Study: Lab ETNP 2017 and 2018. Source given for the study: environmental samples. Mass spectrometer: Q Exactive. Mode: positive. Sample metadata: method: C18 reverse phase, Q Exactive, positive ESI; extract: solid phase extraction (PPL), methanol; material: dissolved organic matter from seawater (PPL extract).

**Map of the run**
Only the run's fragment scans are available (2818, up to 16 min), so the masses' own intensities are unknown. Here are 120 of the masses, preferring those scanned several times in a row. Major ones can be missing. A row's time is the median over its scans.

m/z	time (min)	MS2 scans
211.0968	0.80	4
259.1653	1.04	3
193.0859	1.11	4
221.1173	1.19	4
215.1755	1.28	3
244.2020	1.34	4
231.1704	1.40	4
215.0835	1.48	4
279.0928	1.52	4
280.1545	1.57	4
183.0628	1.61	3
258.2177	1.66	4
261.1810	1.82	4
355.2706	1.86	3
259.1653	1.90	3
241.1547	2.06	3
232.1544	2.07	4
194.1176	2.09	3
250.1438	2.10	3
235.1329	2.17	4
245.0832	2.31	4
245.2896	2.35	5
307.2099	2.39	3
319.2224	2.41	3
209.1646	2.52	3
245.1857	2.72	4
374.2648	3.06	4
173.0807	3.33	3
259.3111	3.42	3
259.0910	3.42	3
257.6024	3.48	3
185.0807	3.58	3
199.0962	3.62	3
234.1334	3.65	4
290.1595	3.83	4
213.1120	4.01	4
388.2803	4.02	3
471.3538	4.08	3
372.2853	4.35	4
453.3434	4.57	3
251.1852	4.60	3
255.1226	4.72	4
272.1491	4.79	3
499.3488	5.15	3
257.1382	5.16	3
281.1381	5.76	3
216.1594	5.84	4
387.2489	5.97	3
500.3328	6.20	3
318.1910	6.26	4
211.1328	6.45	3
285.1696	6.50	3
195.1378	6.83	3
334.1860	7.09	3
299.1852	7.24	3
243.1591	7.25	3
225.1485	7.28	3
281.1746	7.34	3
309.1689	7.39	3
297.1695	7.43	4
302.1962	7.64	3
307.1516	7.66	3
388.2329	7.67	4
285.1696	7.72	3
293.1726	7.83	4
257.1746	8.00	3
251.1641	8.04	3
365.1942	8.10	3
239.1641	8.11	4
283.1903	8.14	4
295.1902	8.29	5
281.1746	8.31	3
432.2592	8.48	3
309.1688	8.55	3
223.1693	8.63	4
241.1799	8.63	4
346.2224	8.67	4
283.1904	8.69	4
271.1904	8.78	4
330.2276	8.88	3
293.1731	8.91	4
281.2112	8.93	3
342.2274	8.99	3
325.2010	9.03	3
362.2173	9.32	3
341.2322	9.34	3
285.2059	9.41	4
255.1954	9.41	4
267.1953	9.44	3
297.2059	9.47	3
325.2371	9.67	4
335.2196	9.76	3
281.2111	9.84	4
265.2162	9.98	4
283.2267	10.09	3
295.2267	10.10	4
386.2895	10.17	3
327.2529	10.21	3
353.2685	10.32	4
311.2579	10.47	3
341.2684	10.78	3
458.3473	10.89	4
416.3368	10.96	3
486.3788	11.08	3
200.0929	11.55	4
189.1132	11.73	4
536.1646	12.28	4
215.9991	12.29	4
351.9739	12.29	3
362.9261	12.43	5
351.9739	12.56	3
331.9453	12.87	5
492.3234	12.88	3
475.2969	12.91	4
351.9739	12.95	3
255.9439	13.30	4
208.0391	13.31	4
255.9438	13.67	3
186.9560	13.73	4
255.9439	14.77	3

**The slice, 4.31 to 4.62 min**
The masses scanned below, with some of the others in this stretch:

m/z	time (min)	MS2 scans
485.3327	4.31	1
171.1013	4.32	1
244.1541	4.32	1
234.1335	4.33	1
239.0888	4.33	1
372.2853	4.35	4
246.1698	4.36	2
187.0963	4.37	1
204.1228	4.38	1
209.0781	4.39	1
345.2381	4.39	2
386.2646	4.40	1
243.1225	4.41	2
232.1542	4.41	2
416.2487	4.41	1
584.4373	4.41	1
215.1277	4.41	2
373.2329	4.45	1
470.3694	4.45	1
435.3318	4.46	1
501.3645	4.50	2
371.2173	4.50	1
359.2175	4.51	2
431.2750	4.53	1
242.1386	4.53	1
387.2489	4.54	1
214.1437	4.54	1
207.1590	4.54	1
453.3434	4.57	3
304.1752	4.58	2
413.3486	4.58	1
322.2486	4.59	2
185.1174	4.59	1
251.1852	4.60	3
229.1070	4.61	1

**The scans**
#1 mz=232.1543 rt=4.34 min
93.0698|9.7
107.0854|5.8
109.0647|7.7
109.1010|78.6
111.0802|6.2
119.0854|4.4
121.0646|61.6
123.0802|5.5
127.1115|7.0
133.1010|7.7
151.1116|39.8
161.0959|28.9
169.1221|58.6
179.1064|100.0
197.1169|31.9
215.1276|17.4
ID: The ion is C11H22NO4+. (p = 1.00).
Peak assignments:
215.1276 C11H19O4+ (loss of NH3)
197.1169 C11H17O3+ (loss of H2O + NH3)
179.1064 C11H15O2+ (loss of 2 H2O + NH3)
169.1221 C10H17O2+ (loss of CH5NO2)
161.0959 C11H13O+
151.1116 C10H15O+
133.1010 C10H13+
127.1115 C8H15O+
121.0646 C8H9O+
119.0854 C9H11+
111.0802 C7H11O+
109.1010 C8H13+
109.0647 C7H9O+
107.0854 C8H11+
93.0698 C7H9+

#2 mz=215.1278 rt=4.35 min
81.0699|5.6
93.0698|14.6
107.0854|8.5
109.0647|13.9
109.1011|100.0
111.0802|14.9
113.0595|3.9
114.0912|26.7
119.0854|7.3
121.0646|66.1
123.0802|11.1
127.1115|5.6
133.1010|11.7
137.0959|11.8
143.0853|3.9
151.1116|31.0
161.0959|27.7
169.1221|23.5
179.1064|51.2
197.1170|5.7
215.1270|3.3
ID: The ion is C11H19O4+. (p = 1.00).
Peak assignments:
215.1270 C11H19O4+ precursor
197.1170 C11H17O3+ (loss of H2O)
179.1064 C11H15O2+ (loss of 2 H2O)
169.1221 C10H17O2+ (loss of CH2O2)
161.0959 C11H13O+ (loss of 3 H2O)
151.1116 C10H15O+ (loss of CH2O2 + H2O)
133.1010 C10H13+
127.1115 C8H15O+ (loss of C3H4O3)
121.0646 C8H9O+
119.0854 C9H11+
111.0802 C7H11O+
109.1011 C8H13+
109.0647 C7H9O+
107.0854 C8H11+
93.0698 C7H9+
81.0699 C6H9+

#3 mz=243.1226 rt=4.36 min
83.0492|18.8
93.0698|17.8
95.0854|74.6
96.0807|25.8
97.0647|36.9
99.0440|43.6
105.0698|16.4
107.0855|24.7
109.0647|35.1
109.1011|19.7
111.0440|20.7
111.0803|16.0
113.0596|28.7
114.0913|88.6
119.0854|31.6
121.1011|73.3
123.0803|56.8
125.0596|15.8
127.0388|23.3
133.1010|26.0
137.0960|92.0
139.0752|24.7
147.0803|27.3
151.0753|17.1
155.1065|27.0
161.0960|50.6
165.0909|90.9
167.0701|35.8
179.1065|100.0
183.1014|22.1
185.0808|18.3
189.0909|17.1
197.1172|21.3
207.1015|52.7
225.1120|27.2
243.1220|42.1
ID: Likely formula C12H18O5 ([M+H]+, ion C12H19O5+). (p = 0.84).
Peak assignments:
243.1220 C12H19O5+ precursor
225.1120 C12H17O4+ (loss of H2O)
207.1015 C12H15O3+ (loss of 2 H2O)
197.1172 C11H17O3+ (loss of CH2O2)
189.0909 C12H13O2+ (loss of 3 H2O)
185.0808 C9H13O4+ (loss of C3H6O)
183.1014 C10H15O3+ (loss of C2H4O2)
179.1065 C11H15O2+ (loss of CH2O2 + H2O)
167.0701 C9H11O3+ (loss of C3H8O2)
165.0909 C10H13O2+ (loss of C2H6O3)
161.0960 C11H13O+
155.1065 C9H15O2+ (loss of C3H4O3)
151.0753 C9H11O2+ (loss of C3H8O3)
147.0803 C10H11O+
139.0752 C8H11O2+
133.1010 C10H13+
127.0388 C6H7O3+
125.0596 C7H9O2+
119.0854 C9H11+
113.0596 C6H9O2+
111.0803 C7H11O+
111.0440 C6H7O2+
109.1011 C8H13+
109.0647 C7H9O+
107.0855 C8H11+
105.0698 C8H9+
99.0440 C5H7O2+
97.0647 C6H9O+
95.0854 C7H11+
93.0698 C7H9+
83.0492 C5H7O+

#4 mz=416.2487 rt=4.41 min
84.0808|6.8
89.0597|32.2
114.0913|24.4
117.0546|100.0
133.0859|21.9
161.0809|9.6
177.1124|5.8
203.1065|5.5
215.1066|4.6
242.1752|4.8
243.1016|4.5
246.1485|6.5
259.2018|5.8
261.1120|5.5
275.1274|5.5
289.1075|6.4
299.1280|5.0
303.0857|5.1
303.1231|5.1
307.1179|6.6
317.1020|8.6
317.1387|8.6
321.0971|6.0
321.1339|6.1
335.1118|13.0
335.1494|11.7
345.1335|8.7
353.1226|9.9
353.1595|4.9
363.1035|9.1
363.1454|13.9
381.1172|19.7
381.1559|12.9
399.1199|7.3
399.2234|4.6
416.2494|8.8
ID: The ion is C17H38NO10+. (p = 1.00). Likely class: Carboxylic acids and derivatives.
Peak assignments:
416.2494 C17H38NO10+ precursor
399.2234 C17H35O10+ (loss of NH3)
215.1066 C14H15O2+
203.1065 C13H15O2+
177.1124 C8H17O4+
161.0809 C7H13O4+
133.0859 C6H13O3+
117.0546 C5H9O3+
89.0597 C4H9O2+

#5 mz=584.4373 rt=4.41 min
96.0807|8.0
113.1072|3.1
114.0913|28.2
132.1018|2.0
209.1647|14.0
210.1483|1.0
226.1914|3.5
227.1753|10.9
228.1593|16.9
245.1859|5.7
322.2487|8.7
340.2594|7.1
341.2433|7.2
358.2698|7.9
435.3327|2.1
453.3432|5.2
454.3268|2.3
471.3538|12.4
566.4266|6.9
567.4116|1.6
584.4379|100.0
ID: Likely NCCCCCC(=O)NCCCCCC(=O)NCCCCCC(=O)NCCCCCC(=O)NCCCCCC(=O)O (C30H57N5O6, [M+H]+). (p = 0.80). Likely class: Fatty Acyls.
Candidates for C30H57N5O6 [M+H]+, with the chance of each:
NCCCCCC(=O)NCCCCCC(=O)NCCCCCC(=O)NCCCCCC(=O)NCCCCCC(=O)O (0.80)
none of these (0.20)
Peak assignments:
584.4379 C30H58N5O6+ precursor
567.4116 C30H55N4O6+ (loss of NH3)
566.4266 C30H56N5O5+ (loss of H2O)
471.3538 C24H47N4O5+ from *NCCCCCC(=O)NCCCCCC(=O)NCCCCCC(=O)NCCCCCC(=O)O
454.3268 C24H44N3O5+ from *CCCCCC(=O)NCCCCCC(=O)NCCCCCC(=O)NCCCCCC(=O)O
453.3432 C24H45N4O4+ from *C(=O)CCCCCNC(=O)CCCCCNC(=O)CCCCCNC(=O)CCCCCN
435.3327 C24H43N4O3+
358.2698 C18H36N3O4+ from *NCCCCCC(=O)NCCCCCC(=O)NCCCCCC(=O)O
341.2433 C18H33N2O4+ from *CCCCCC(=O)NCCCCCC(=O)NCCCCCC(=O)O
340.2594 C18H34N3O3+ from *C(=O)CCCCCNC(=O)CCCCCNC(=O)CCCCCN
322.2487 C18H32N3O2+
245.1859 C12H25N2O3+ from *NCCCCCC(=O)NCCCCCC(=O)O
228.1593 C12H22NO3+ from *CCCCCC(=O)NCCCCCC(=O)O
227.1753 C12H23N2O2+ from *C(=O)CCCCCNC(=O)CCCCCN
226.1914 C12H24N3O+
209.1647 C12H21N2O+
132.1018 C6H14NO2+ from *NCCCCCC(=O)O
114.0913 C6H12NO+ from *C(=O)CCCCCN
113.1072 C6H13N2+
96.0807 C6H10N+

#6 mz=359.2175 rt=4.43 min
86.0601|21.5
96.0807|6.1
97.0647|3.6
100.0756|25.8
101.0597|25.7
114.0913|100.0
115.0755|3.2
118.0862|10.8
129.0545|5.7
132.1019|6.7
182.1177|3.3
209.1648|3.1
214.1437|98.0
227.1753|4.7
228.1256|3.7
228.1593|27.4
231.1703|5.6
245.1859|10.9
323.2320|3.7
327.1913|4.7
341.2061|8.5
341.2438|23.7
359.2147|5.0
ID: Likely formula C17H30N2O6 ([M+H]+, ion C17H31N2O6+). (p = 0.96).
Peak assignments:
359.2147 C17H31N2O6+ precursor
341.2061 C17H29N2O5+ (loss of H2O)
327.1913 C16H27N2O5+ (loss of CH4O)
245.1859 C12H25N2O3+
231.1703 C11H23N2O3+
228.1593 C12H22NO3+
227.1753 C12H23N2O2+
214.1437 C11H20NO3+
132.1019 C6H14NO2+
129.0545 C6H9O3+
118.0862 C5H12NO2+
114.0913 C6H12NO+
101.0597 C5H9O2+
100.0756 C5H10NO+
96.0807 C6H10N+
86.0601 C4H8NO+

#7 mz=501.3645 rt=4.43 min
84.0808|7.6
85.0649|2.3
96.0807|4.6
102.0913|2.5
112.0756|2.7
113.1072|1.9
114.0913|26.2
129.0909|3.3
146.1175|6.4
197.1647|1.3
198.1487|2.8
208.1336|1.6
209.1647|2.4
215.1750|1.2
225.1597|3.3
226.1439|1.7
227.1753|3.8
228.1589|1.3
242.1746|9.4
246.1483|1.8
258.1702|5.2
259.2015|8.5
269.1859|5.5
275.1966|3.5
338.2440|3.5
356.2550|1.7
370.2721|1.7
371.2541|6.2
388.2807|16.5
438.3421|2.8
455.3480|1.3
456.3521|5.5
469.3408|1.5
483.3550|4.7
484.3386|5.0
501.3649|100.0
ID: Likely formula C25H48N4O6 ([M+H]+, ion C25H49N4O6+). (p = 0.99).
Peak assignments:
501.3649 C25H49N4O6+ precursor
484.3386 C25H46N3O6+ (loss of NH3)
483.3550 C25H47N4O5+ (loss of H2O)
388.2807 C19H38N3O5+
371.2541 C19H35N2O5+
356.2550 C18H34N3O4+
338.2440 C18H32N3O3+
275.1966 C13H27N2O4+
269.1859 C14H25N2O3+
259.2015 C13H27N2O3+
258.1702 C13H24NO4+
246.1483 C15H20NO2+
242.1746 C13H24NO3+
228.1589 C12H22NO3+
227.1753 C12H23N2O2+
226.1439 C12H20NO3+
225.1597 C12H21N2O2+
215.1750 C11H23N2O2+
209.1647 C12H21N2O+
208.1336 C12H18NO2+
198.1487 C11H20NO2+
197.1647 C11H21N2O+
146.1175 C7H16NO2+
129.0909 C7H13O2+
114.0913 C6H12NO+
113.1072 C6H13N2+
112.0756 C6H10NO+
102.0913 C5H12NO+
96.0807 C6H10N+
85.0649 C5H9O+
84.0808 C5H10N+

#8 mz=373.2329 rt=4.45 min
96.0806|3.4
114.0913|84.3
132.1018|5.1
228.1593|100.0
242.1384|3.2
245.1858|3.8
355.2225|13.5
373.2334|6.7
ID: Likely formula C18H32N2O6 ([M+H]+, ion C18H33N2O6+). (p = 1.00).
Candidates for C18H32N2O6 [M+H]+, with the chance of each:
O=C(O)CCCCCNC(=O)CCCCCNC(=O)CCCCC(=O)O (in silico) (0.16)
O=C(O)CCCCCNC(=O)CCCCC(=O)NCCCCCC(=O)O (0.05)
none of these (0.79)
Peak assignments:
373.2334 C18H33N2O6+ precursor
355.2225 C18H31N2O5+ (loss of H2O)
228.1593 C12H22NO3+
132.1018 C6H14NO2+
114.0913 C6H12NO+

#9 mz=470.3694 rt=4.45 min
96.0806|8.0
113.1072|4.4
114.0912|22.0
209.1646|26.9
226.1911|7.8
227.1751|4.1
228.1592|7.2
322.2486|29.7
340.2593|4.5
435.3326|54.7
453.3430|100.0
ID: Tentatively O=C1CCCCCNC(=O)CCCCCNC(=O)CCCCCNC(=O)CCCCCN1 (C24H44N4O4, [M+NH4]+). (p = 0.63).
Candidates for C24H44N4O4 [M+NH4]+, with the chance of each:
O=C1CCCCCNC(=O)CCCCCNC(=O)CCCCCNC(=O)CCCCCN1 (0.63)
none of these (0.37)
Peak assignments:
453.3430 C24H45N4O4+ (loss of NH3)
435.3326 C24H43N4O3+ (loss of H2O + NH3)
340.2593 C18H34N3O3+
322.2486 C18H32N3O2+
228.1592 C12H22NO3+
227.1751 C12H23N2O2+
226.1911 C12H24N3O+
209.1646 C12H21N2O+
114.0912 C6H12NO+
113.1072 C6H13N2+
96.0806 C6H10N+

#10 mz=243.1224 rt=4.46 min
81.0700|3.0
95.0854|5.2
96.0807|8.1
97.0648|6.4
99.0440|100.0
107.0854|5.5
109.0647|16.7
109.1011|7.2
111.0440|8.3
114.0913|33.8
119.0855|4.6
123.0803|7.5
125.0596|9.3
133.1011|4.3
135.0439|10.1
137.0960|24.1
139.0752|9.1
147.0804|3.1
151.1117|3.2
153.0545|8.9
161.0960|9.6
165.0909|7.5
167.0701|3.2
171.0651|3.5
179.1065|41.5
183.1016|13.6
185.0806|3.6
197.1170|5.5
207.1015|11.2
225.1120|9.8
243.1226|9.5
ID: Likely formula C12H18O5 ([M+H]+, ion C12H19O5+). (p = 0.94).
Peak assignments:
243.1226 C12H19O5+ precursor
225.1120 C12H17O4+ (loss of H2O)
207.1015 C12H15O3+ (loss of 2 H2O)
197.1170 C11H17O3+ (loss of CH2O2)
183.1016 C10H15O3+ (loss of C2H4O2)
179.1065 C11H15O2+ (loss of CH2O2 + H2O)
165.0909 C10H13O2+ (loss of C2H6O3)
161.0960 C11H13O+
153.0545 C8H9O3+ (loss of C4H10O2)
139.0752 C8H11O2+
133.1011 C10H13+
125.0596 C7H9O2+
119.0855 C9H11+
111.0440 C6H7O2+
109.1011 C8H13+
109.0647 C7H9O+
107.0854 C8H11+
99.0440 C5H7O2+
97.0648 C6H9O+
95.0854 C7H11+

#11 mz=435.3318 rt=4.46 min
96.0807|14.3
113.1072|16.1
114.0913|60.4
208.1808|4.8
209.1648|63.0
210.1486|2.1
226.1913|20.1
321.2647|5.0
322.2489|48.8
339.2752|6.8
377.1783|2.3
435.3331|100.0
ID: Comes out with scan 9, and together they fit one molecule, C24H44N4O4, as [M+NH4]+ there and [M+H-H2O]+ here. So this ion is probably C24H43N4O3+.
Peak assignments:
435.3331 C24H43N4O3+ precursor
339.2752 C18H35N4O2+ (loss of C6H8O)
322.2489 C18H32N3O2+
321.2647 C18H33N4O+
226.1913 C12H24N3O+
209.1648 C12H21N2O+
208.1808 C12H22N3+
114.0913 C6H12NO+
113.1072 C6H13N2+
96.0807 C6H10N+

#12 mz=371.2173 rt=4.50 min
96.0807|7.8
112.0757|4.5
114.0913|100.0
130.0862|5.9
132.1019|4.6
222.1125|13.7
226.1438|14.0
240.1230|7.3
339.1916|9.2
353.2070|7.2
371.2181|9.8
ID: Ion formula probably C18H31N2O6+. (p = 0.78).
Peak assignments:
371.2181 C18H31N2O6+ precursor
353.2070 C18H29N2O5+ (loss of H2O)
339.1916 C17H27N2O5+ (loss of CH4O)
240.1230 C12H18NO4+
226.1438 C12H20NO3+
222.1125 C12H16NO3+
132.1019 C6H14NO2+
130.0862 C6H12NO2+
114.0913 C6H12NO+
112.0757 C6H10NO+
96.0807 C6H10N+

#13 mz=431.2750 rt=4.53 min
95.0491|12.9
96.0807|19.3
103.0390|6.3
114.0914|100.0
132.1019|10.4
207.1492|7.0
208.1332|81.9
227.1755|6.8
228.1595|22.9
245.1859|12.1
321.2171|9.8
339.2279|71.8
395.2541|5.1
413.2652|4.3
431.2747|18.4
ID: Ion formula probably C21H39N2O7+. (p = 0.89).
Peak assignments:
431.2747 C21H39N2O7+ precursor
413.2652 C21H37N2O6+ (loss of H2O)
395.2541 C21H35N2O5+ (loss of 2 H2O)
339.2279 C18H31N2O4+ (loss of C3H8O3)
321.2171 C18H29N2O3+
245.1859 C12H25N2O3+
228.1595 C12H22NO3+
227.1755 C12H23N2O2+
208.1332 C12H18NO2+
207.1492 C12H19N2O+
132.1019 C6H14NO2+
114.0914 C6H12NO+
103.0390 C4H7O3+
96.0807 C6H10N+
95.0491 C6H7O+

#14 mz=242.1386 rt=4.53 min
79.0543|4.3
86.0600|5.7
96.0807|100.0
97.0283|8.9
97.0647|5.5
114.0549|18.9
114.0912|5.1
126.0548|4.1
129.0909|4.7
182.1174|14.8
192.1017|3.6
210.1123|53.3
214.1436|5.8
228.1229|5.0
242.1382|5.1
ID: The ion is C12H20NO4+. (p = 1.00). Likely class: Fatty Acyls.
Peak assignments:
242.1382 C12H20NO4+ precursor
228.1229 C11H18NO4+ (loss of CH2)
214.1436 C11H20NO3+ (loss of CO)
210.1123 C11H16NO3+ (loss of CH4O)
182.1174 C10H16NO2+ (loss of C2H4O2)
129.0909 C7H13O2+
126.0548 C6H8NO2+
114.0912 C6H12NO+
114.0549 C5H8NO2+
97.0647 C6H9O+
97.0283 C5H5O2+
96.0807 C6H10N+
86.0600 C4H8NO+
79.0543 C6H7+

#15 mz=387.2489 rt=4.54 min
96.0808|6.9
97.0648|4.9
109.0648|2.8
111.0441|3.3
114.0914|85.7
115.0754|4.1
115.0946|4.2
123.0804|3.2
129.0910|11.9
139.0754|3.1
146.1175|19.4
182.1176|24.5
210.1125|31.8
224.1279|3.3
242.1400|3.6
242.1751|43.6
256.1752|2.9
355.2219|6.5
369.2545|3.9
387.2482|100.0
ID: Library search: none. Candidate ion formulas, none certain: C19H35N2O6+ 0.56. If right, neutral C19H34N2O6, [M+H]+. Under C19H35N2O6+: assigned ions: 355.2219 C18H31N2O5+, 242.1751 C13H24NO3+, 210.1125 C11H16NO3+, 182.1176 C10H16NO2+, 146.1175 C7H16NO2+, 129.0910 C7H13O2+, 115.0754 C6H11O2+, 114.0914 C6H12NO+, 97.0648 C6H9O+, 96.0808 C6H10N+.

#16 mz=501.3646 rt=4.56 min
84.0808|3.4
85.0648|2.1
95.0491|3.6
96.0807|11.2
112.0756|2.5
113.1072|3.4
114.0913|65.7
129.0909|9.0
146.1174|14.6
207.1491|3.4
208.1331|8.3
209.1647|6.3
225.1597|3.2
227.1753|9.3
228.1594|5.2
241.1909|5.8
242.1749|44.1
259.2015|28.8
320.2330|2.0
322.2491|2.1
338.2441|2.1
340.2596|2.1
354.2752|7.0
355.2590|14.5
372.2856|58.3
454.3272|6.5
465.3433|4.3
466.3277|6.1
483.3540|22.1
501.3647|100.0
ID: Likely formula C25H48N4O6 ([M+H]+, ion C25H49N4O6+). (p = 0.98).
Peak assignments:
501.3647 C25H49N4O6+ precursor
483.3540 C25H47N4O5+ (loss of H2O)
466.3277 C25H44N3O5+ (loss of H2O + NH3)
465.3433 C25H45N4O4+ (loss of 2 H2O)
454.3272 C24H44N3O5+ (loss of CH5NO)
372.2856 C19H38N3O4+
355.2590 C19H35N2O4+
354.2752 C19H36N3O3+
259.2015 C13H27N2O3+
242.1749 C13H24NO3+
241.1909 C13H25N2O2+
228.1594 C12H22NO3+
227.1753 C12H23N2O2+
225.1597 C12H21N2O2+
209.1647 C12H21N2O+
208.1331 C12H18NO2+
207.1491 C12H19N2O+
146.1174 C7H16NO2+
129.0909 C7H13O2+
114.0913 C6H12NO+
113.1072 C6H13N2+
96.0807 C6H10N+
95.0491 C6H7O+
84.0808 C5H10N+

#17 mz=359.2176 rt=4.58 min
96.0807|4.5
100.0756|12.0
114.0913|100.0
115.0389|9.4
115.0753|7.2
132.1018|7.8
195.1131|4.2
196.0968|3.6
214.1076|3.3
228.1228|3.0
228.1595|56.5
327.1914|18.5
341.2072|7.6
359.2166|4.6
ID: Likely formula C17H30N2O6 ([M+H]+, ion C17H31N2O6+). (p = 0.95).
Candidates for C17H30N2O6 [M+H]+, with the chance of each:
O=C(O)CCCCCNC(=O)CCCCCNC(=O)CCCC(=O)O (in silico) (0.19)
none of these (0.81)
Peak assignments:
359.2166 C17H31N2O6+ precursor
341.2072 C17H29N2O5+ (loss of H2O)
327.1914 C16H27N2O5+ (loss of CH4O)
228.1595 C12H22NO3+
195.1131 C10H15N2O2+
132.1018 C6H14NO2+
115.0753 C6H11O2+
115.0389 C5H7O3+
114.0913 C6H12NO+
100.0756 C5H10NO+
96.0807 C6H10N+

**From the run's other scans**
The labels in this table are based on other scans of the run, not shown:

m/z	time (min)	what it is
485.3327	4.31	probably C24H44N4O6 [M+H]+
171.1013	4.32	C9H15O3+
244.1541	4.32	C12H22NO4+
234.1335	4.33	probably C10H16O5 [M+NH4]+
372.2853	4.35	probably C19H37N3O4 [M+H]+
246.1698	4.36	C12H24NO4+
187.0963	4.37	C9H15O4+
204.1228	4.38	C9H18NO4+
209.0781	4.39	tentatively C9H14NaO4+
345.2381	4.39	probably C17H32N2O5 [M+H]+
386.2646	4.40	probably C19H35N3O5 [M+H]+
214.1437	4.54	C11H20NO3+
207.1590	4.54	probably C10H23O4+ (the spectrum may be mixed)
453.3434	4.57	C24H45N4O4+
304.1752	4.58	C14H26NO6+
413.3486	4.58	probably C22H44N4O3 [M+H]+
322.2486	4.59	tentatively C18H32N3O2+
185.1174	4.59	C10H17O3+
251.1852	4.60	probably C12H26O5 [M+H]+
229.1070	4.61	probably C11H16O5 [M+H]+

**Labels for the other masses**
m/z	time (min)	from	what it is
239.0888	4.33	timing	probably [M+Na]+ of the molecule that gives 234.1335 (C10H16O5)
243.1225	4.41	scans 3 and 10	probably C12H18O5 [M+H]+
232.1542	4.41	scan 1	C11H22NO4+
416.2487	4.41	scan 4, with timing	C17H38NO10+, though it may just be [M+2Na-H]+ of the molecule that gives 372.2853 (C19H37N3O4)
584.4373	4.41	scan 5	likely NCCCCCC(=O)NCCCCCC(=O)NCCCCCC(=O)NCCCCCC(=O)NCCCCCC(=O)O, C30H57N5O6 [M+H]+, usually a lab contaminant
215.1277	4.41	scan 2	C11H19O4+
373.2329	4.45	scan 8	probably C18H32N2O6 [M+H]+
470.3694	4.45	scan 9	tentatively O=C1CCCCCNC(=O)CCCCCNC(=O)CCCCCNC(=O)CCCCCN1, C24H44N4O4 [M+NH4]+, usually a lab contaminant
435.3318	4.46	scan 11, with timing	probably [M+H-H2O]+ of the molecule that gives 470.3694 (tentatively O=C1CCCCCNC(=O)CCCCCNC(=O)CCCCCNC(=O)CCCCCN1), usually a lab contaminant
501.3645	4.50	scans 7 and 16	probably C25H48N4O6 [M+H]+
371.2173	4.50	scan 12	tentatively C18H31N2O6+
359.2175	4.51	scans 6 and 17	probably C17H30N2O6 [M+H]+
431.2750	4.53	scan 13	tentatively C21H39N2O7+
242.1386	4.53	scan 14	C12H20NO4+
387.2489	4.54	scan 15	not assigned

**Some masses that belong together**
- At 4.33 min, 2 masses probably come from one molecule, C10H16O5: 234.1335 [M+NH4]+ and 239.0888 [M+Na]+.
- At 4.45 min, 2 masses probably come from one molecule, tentatively O=C1CCCCCNC(=O)CCCCCNC(=O)CCCCCNC(=O)CCCCCN1 (C24H44N4O4), usually a lab contaminant: 470.3694 [M+NH4]+ and 435.3318 [M+H-H2O]+.